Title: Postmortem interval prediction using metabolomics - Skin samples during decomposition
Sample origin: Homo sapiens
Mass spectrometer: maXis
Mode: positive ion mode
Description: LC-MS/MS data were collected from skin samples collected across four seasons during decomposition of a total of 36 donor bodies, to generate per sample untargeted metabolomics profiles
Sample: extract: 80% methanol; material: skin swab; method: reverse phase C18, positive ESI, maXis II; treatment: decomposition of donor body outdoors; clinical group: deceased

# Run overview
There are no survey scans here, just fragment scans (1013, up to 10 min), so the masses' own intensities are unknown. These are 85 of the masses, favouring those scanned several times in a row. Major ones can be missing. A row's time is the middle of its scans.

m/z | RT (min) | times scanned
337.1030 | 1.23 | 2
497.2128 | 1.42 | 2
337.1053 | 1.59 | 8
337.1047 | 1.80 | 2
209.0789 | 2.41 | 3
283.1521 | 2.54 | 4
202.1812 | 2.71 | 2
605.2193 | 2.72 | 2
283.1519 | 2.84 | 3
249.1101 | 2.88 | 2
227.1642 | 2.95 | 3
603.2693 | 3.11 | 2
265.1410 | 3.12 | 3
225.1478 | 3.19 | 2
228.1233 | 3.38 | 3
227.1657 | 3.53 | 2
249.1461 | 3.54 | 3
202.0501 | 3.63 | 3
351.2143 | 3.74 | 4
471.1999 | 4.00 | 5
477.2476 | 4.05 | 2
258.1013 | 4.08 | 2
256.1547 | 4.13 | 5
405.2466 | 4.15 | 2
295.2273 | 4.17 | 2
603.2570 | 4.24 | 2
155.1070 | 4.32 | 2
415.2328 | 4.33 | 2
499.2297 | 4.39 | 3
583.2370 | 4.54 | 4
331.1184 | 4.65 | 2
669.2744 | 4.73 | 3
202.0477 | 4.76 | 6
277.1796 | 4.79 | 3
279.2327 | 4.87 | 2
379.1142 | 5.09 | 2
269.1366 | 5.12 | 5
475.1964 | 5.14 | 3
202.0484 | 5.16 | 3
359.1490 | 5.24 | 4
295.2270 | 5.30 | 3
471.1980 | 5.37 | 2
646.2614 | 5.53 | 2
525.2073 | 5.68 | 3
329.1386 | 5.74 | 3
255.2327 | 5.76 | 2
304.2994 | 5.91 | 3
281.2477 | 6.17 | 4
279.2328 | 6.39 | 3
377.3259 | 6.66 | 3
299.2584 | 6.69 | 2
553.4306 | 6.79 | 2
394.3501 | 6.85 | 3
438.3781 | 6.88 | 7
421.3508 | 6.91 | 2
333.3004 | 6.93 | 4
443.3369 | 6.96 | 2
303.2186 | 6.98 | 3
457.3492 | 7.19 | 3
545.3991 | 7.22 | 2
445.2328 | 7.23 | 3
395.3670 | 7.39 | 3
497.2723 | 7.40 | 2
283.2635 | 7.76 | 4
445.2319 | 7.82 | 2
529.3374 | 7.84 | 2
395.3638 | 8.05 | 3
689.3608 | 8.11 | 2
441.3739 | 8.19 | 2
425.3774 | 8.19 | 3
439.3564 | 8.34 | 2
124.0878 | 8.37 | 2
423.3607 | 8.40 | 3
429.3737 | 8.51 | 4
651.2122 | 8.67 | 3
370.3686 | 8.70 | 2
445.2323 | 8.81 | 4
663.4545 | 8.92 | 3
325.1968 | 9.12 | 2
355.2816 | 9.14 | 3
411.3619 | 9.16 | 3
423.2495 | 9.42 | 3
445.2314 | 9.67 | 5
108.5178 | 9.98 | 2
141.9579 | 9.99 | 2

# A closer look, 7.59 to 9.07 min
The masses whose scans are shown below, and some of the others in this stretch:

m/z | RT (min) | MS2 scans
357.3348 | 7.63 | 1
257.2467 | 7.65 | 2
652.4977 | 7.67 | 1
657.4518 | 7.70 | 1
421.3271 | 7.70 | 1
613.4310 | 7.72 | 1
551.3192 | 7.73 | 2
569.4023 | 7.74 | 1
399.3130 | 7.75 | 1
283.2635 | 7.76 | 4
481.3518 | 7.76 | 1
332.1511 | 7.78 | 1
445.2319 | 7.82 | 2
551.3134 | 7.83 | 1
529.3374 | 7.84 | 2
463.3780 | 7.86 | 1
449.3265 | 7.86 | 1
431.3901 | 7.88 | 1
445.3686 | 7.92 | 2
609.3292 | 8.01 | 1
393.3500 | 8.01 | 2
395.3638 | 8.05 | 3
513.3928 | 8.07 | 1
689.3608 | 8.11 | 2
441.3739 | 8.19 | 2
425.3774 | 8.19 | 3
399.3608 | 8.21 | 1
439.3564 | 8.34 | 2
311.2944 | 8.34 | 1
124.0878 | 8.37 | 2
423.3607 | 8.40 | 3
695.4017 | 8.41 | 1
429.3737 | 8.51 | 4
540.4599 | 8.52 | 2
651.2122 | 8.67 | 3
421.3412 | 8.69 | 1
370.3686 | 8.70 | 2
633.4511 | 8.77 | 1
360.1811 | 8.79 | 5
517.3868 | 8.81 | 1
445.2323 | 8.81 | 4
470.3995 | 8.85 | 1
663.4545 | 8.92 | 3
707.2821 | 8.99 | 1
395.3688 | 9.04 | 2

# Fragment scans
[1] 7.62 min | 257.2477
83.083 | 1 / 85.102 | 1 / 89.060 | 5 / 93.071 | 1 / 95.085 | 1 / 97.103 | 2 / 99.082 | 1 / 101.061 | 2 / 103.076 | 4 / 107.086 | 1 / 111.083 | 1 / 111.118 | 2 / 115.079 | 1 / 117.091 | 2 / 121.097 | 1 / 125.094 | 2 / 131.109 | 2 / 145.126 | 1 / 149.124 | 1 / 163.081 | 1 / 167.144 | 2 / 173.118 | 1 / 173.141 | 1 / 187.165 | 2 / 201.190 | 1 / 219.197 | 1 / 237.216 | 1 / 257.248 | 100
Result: Ion formula C16H33O2+; adduct and structure open.

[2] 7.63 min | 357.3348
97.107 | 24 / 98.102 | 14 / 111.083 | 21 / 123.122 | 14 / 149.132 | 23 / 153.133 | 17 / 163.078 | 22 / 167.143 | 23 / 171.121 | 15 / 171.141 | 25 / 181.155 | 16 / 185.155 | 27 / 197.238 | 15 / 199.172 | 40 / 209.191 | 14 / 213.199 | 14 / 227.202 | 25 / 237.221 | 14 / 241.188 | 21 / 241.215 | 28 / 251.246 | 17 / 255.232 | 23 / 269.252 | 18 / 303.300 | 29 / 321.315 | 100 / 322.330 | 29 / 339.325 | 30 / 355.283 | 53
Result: Ion formula probably C22H45O3+. Much of the strong signal is not assigned to this ion.

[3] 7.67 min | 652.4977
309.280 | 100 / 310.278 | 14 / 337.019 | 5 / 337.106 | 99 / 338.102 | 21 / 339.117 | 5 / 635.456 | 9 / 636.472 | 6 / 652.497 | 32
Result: Tentatively CCCCCCCCC=CCCCCCCCC(=O)OCCOCCOCCOCCOCCOCCOCCOCCO or a related isomer (C34H66O10, [M+NH4]+).

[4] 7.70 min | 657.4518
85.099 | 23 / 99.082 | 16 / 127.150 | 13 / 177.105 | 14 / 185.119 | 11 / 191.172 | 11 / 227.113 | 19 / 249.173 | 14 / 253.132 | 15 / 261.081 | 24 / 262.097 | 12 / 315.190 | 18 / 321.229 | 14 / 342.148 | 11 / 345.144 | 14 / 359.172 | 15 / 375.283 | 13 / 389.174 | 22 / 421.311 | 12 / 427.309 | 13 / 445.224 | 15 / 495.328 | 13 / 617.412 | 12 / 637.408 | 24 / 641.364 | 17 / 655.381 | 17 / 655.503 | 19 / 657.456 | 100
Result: Comes out with scan 3, and together they fit one molecule, C34H66O10, as [M+NH4]+ there and [M+Na]+ here. That would make the ion C34H66NaO10+.

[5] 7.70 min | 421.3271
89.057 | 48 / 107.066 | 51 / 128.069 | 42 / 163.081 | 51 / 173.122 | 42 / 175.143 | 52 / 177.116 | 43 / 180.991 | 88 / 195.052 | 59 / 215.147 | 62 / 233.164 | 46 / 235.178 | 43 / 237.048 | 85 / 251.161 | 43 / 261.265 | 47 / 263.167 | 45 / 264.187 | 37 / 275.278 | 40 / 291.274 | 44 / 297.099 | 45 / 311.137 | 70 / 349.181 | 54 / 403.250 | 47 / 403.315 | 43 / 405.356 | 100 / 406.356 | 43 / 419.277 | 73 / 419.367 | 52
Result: Ion formula probably C24H46NaO4+. Another ion of the same compound would help confirm this. Much of the strong signal is not assigned to this ion.

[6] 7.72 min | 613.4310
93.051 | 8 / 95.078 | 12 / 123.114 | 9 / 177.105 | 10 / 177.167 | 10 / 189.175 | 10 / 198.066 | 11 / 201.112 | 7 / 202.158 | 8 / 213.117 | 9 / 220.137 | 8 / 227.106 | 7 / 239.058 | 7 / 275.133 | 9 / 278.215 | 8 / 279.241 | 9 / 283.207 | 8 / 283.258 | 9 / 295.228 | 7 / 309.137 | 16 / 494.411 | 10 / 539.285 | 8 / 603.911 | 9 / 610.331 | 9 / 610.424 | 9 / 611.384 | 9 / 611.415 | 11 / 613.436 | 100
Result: Ion formula probably C32H62NaO9+. Another ion of the same compound would help confirm this.

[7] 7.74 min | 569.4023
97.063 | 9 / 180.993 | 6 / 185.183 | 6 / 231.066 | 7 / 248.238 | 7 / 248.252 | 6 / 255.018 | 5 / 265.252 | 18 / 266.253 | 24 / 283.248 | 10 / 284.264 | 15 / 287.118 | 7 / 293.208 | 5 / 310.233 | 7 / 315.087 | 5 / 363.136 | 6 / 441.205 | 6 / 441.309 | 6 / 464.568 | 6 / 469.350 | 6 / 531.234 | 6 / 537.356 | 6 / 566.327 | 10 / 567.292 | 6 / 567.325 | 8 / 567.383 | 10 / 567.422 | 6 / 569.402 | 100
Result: Ion formula C30H58NaO8+; adduct and structure open. Another ion of the same compound would help confirm this.

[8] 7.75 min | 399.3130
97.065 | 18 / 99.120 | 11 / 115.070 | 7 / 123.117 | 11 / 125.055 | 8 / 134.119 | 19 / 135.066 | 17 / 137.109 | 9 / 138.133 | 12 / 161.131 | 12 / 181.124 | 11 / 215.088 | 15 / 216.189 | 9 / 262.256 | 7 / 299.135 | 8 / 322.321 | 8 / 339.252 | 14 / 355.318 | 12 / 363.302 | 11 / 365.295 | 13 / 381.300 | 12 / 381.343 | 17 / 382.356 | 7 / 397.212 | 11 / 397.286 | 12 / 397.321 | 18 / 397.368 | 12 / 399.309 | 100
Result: Ion formula probably C23H43O5+. This scan alone may not settle the call.

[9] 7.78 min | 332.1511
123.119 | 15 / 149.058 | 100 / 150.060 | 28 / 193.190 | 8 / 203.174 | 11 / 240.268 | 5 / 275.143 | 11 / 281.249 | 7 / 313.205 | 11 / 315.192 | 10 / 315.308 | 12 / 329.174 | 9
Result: Ion formula probably C18H22NO5+. This scan alone may not settle the call.
Candidates for C18H18O5 [M+NH4]+, with the chance of each: Diethylene glycol dibenzoate, O=C(OCCOCCOC(=O)c1ccccc1)c1ccccc1 29%; other 71%

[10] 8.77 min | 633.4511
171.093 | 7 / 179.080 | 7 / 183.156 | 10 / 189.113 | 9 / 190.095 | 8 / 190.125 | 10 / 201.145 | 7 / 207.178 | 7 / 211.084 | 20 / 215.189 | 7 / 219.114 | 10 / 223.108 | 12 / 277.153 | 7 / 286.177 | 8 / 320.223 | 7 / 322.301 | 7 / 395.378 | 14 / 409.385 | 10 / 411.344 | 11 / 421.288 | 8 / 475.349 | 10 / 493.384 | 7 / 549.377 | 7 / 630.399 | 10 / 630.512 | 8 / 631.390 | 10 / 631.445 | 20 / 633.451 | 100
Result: Ion formula probably C39H62NaO5+. Another ion of the same compound would help confirm this.

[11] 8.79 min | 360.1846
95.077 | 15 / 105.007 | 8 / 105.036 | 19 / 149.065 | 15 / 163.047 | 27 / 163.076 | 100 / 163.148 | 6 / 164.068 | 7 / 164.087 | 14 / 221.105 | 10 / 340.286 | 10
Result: Ion formula probably C13H30NO10+. This spectrum alone may not be enough to confirm it.

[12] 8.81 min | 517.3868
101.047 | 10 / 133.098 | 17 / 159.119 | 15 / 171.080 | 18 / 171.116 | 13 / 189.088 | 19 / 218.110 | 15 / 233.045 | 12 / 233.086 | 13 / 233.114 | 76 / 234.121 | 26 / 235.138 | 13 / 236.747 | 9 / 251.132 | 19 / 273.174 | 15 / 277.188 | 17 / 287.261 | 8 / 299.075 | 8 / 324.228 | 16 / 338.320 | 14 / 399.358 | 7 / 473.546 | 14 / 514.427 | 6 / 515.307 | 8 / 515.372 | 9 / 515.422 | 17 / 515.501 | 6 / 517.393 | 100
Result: C30H54NaO5+; most likely C30H54O5 as [M+Na]+. No structure assigned. This scan alone may not settle the call.

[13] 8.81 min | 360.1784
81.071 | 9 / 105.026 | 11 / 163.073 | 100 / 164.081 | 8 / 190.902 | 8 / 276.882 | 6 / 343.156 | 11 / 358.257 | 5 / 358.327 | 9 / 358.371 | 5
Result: Ion formula C20H26NO5+; adduct and structure open. This scan alone may not settle the call. Much of the strong signal is not assigned to this ion.

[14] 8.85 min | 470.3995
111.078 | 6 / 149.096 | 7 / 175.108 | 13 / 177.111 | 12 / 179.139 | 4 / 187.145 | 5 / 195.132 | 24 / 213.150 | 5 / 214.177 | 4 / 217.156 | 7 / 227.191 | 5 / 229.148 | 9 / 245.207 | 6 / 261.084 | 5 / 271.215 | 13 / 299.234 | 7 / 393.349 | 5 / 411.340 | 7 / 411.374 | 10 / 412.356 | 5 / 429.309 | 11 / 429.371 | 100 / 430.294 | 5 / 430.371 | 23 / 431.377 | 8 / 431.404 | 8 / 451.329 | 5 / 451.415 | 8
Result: Ion formula probably C31H52NO2+. Another ion of the same compound would help confirm this.

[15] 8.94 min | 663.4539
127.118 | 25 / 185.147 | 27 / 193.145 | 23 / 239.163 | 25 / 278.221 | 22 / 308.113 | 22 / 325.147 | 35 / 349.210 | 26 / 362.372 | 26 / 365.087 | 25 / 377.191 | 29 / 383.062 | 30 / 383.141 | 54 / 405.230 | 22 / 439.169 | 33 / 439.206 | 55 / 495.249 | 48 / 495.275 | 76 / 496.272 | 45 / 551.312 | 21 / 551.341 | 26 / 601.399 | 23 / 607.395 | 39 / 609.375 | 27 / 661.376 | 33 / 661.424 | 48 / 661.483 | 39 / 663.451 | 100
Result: Ion formula C42H64O4P+; adduct and structure open. This scan alone may not settle the call. Much of the strong signal is not assigned to this ion.

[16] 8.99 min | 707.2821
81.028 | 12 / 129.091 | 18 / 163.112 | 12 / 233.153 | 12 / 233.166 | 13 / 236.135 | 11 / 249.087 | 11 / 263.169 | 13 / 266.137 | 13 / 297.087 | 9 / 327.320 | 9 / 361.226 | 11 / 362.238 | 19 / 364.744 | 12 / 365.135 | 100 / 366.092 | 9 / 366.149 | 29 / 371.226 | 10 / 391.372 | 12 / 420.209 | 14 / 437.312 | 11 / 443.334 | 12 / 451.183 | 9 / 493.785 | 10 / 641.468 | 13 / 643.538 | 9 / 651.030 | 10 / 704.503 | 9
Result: [2M+Na]+ of C20H22O5, probably Di(propylene glycol) dibenzoate, CC(COCC(C)OC(=O)c1ccccc1)OC(=O)c1ccccc1. Another ion of the same compound would help confirm this.

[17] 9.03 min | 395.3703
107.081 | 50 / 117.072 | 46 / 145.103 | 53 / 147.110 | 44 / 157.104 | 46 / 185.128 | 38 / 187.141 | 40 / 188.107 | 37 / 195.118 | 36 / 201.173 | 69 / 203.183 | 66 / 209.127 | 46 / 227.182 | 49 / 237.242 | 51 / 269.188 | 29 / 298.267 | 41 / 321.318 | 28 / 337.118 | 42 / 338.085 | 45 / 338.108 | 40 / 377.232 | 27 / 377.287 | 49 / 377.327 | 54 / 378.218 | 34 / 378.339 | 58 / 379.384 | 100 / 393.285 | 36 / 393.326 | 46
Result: Ion formula probably C29H47+. This scan alone may not settle the call. Much of the strong signal is not assigned to this ion.

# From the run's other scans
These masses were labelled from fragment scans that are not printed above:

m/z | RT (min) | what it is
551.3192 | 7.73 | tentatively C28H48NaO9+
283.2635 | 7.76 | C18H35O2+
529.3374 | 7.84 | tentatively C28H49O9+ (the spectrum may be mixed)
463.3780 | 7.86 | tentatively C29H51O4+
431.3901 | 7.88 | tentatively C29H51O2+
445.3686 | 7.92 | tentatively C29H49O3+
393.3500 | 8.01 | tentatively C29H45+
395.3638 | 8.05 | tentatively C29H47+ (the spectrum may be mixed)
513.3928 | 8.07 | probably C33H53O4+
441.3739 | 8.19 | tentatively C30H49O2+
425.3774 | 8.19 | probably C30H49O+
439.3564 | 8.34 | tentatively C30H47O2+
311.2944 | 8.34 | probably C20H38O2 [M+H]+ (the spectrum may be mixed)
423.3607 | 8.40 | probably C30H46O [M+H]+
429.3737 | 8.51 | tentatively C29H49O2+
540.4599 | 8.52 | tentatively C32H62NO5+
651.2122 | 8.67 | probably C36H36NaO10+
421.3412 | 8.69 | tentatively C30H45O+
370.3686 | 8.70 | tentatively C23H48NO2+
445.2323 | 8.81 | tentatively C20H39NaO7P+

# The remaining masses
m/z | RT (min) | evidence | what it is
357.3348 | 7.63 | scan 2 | tentatively C22H45O3+ (the spectrum may be mixed)
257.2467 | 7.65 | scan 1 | probably C16H33O2+
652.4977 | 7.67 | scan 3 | tentatively CCCCCCCCC=CCCCCCCCC(=O)OCCOCCOCCOCCOCCOCCOCCOCCO or an isomer, C34H66O10 [M+NH4]+, usually a lab contaminant
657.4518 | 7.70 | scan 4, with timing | probably [M+Na]+ of the molecule that gives 652.4977 (C34H66O10), usually a lab contaminant
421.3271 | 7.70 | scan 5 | tentatively C24H46NaO4+ (the spectrum may be mixed)
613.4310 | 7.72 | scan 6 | tentatively C32H62NaO9+
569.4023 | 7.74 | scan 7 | probably C30H58NaO8+
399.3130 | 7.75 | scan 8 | tentatively C23H43O5+
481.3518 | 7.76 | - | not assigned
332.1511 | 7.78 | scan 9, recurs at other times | tentatively C18H22NO5+ (perhaps background, or a peak's tail)
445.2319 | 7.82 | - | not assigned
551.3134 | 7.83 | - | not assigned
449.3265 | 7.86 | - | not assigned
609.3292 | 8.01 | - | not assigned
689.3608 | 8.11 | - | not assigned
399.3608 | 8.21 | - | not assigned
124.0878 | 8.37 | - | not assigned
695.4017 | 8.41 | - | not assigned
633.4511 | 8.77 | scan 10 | tentatively C39H62NaO5+
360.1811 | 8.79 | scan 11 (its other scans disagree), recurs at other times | tentatively C13H30NO10+ (perhaps background, or a peak's tail)
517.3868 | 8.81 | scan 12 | probably C30H54O5 [M+Na]+
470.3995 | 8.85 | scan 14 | tentatively C31H52NO2+
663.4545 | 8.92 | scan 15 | probably C42H64O4P+ (the spectrum may be mixed)
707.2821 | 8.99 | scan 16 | likely Di(propylene glycol) dibenzoate, C20H22O5 [2M+Na]+, usually a lab contaminant
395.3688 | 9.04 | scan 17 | tentatively C29H47+ (the spectrum may be mixed)

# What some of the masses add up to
- At 7.67 min, 2 masses probably come from one molecule, tentatively CCCCCCCCC=CCCCCCCCC(=O)OCCOCCOCCOCCOCCOCCOCCOCCO or an isomer (C34H66O10), usually a lab contaminant: 652.4977 [M+NH4]+ and 657.4518 [M+Na]+.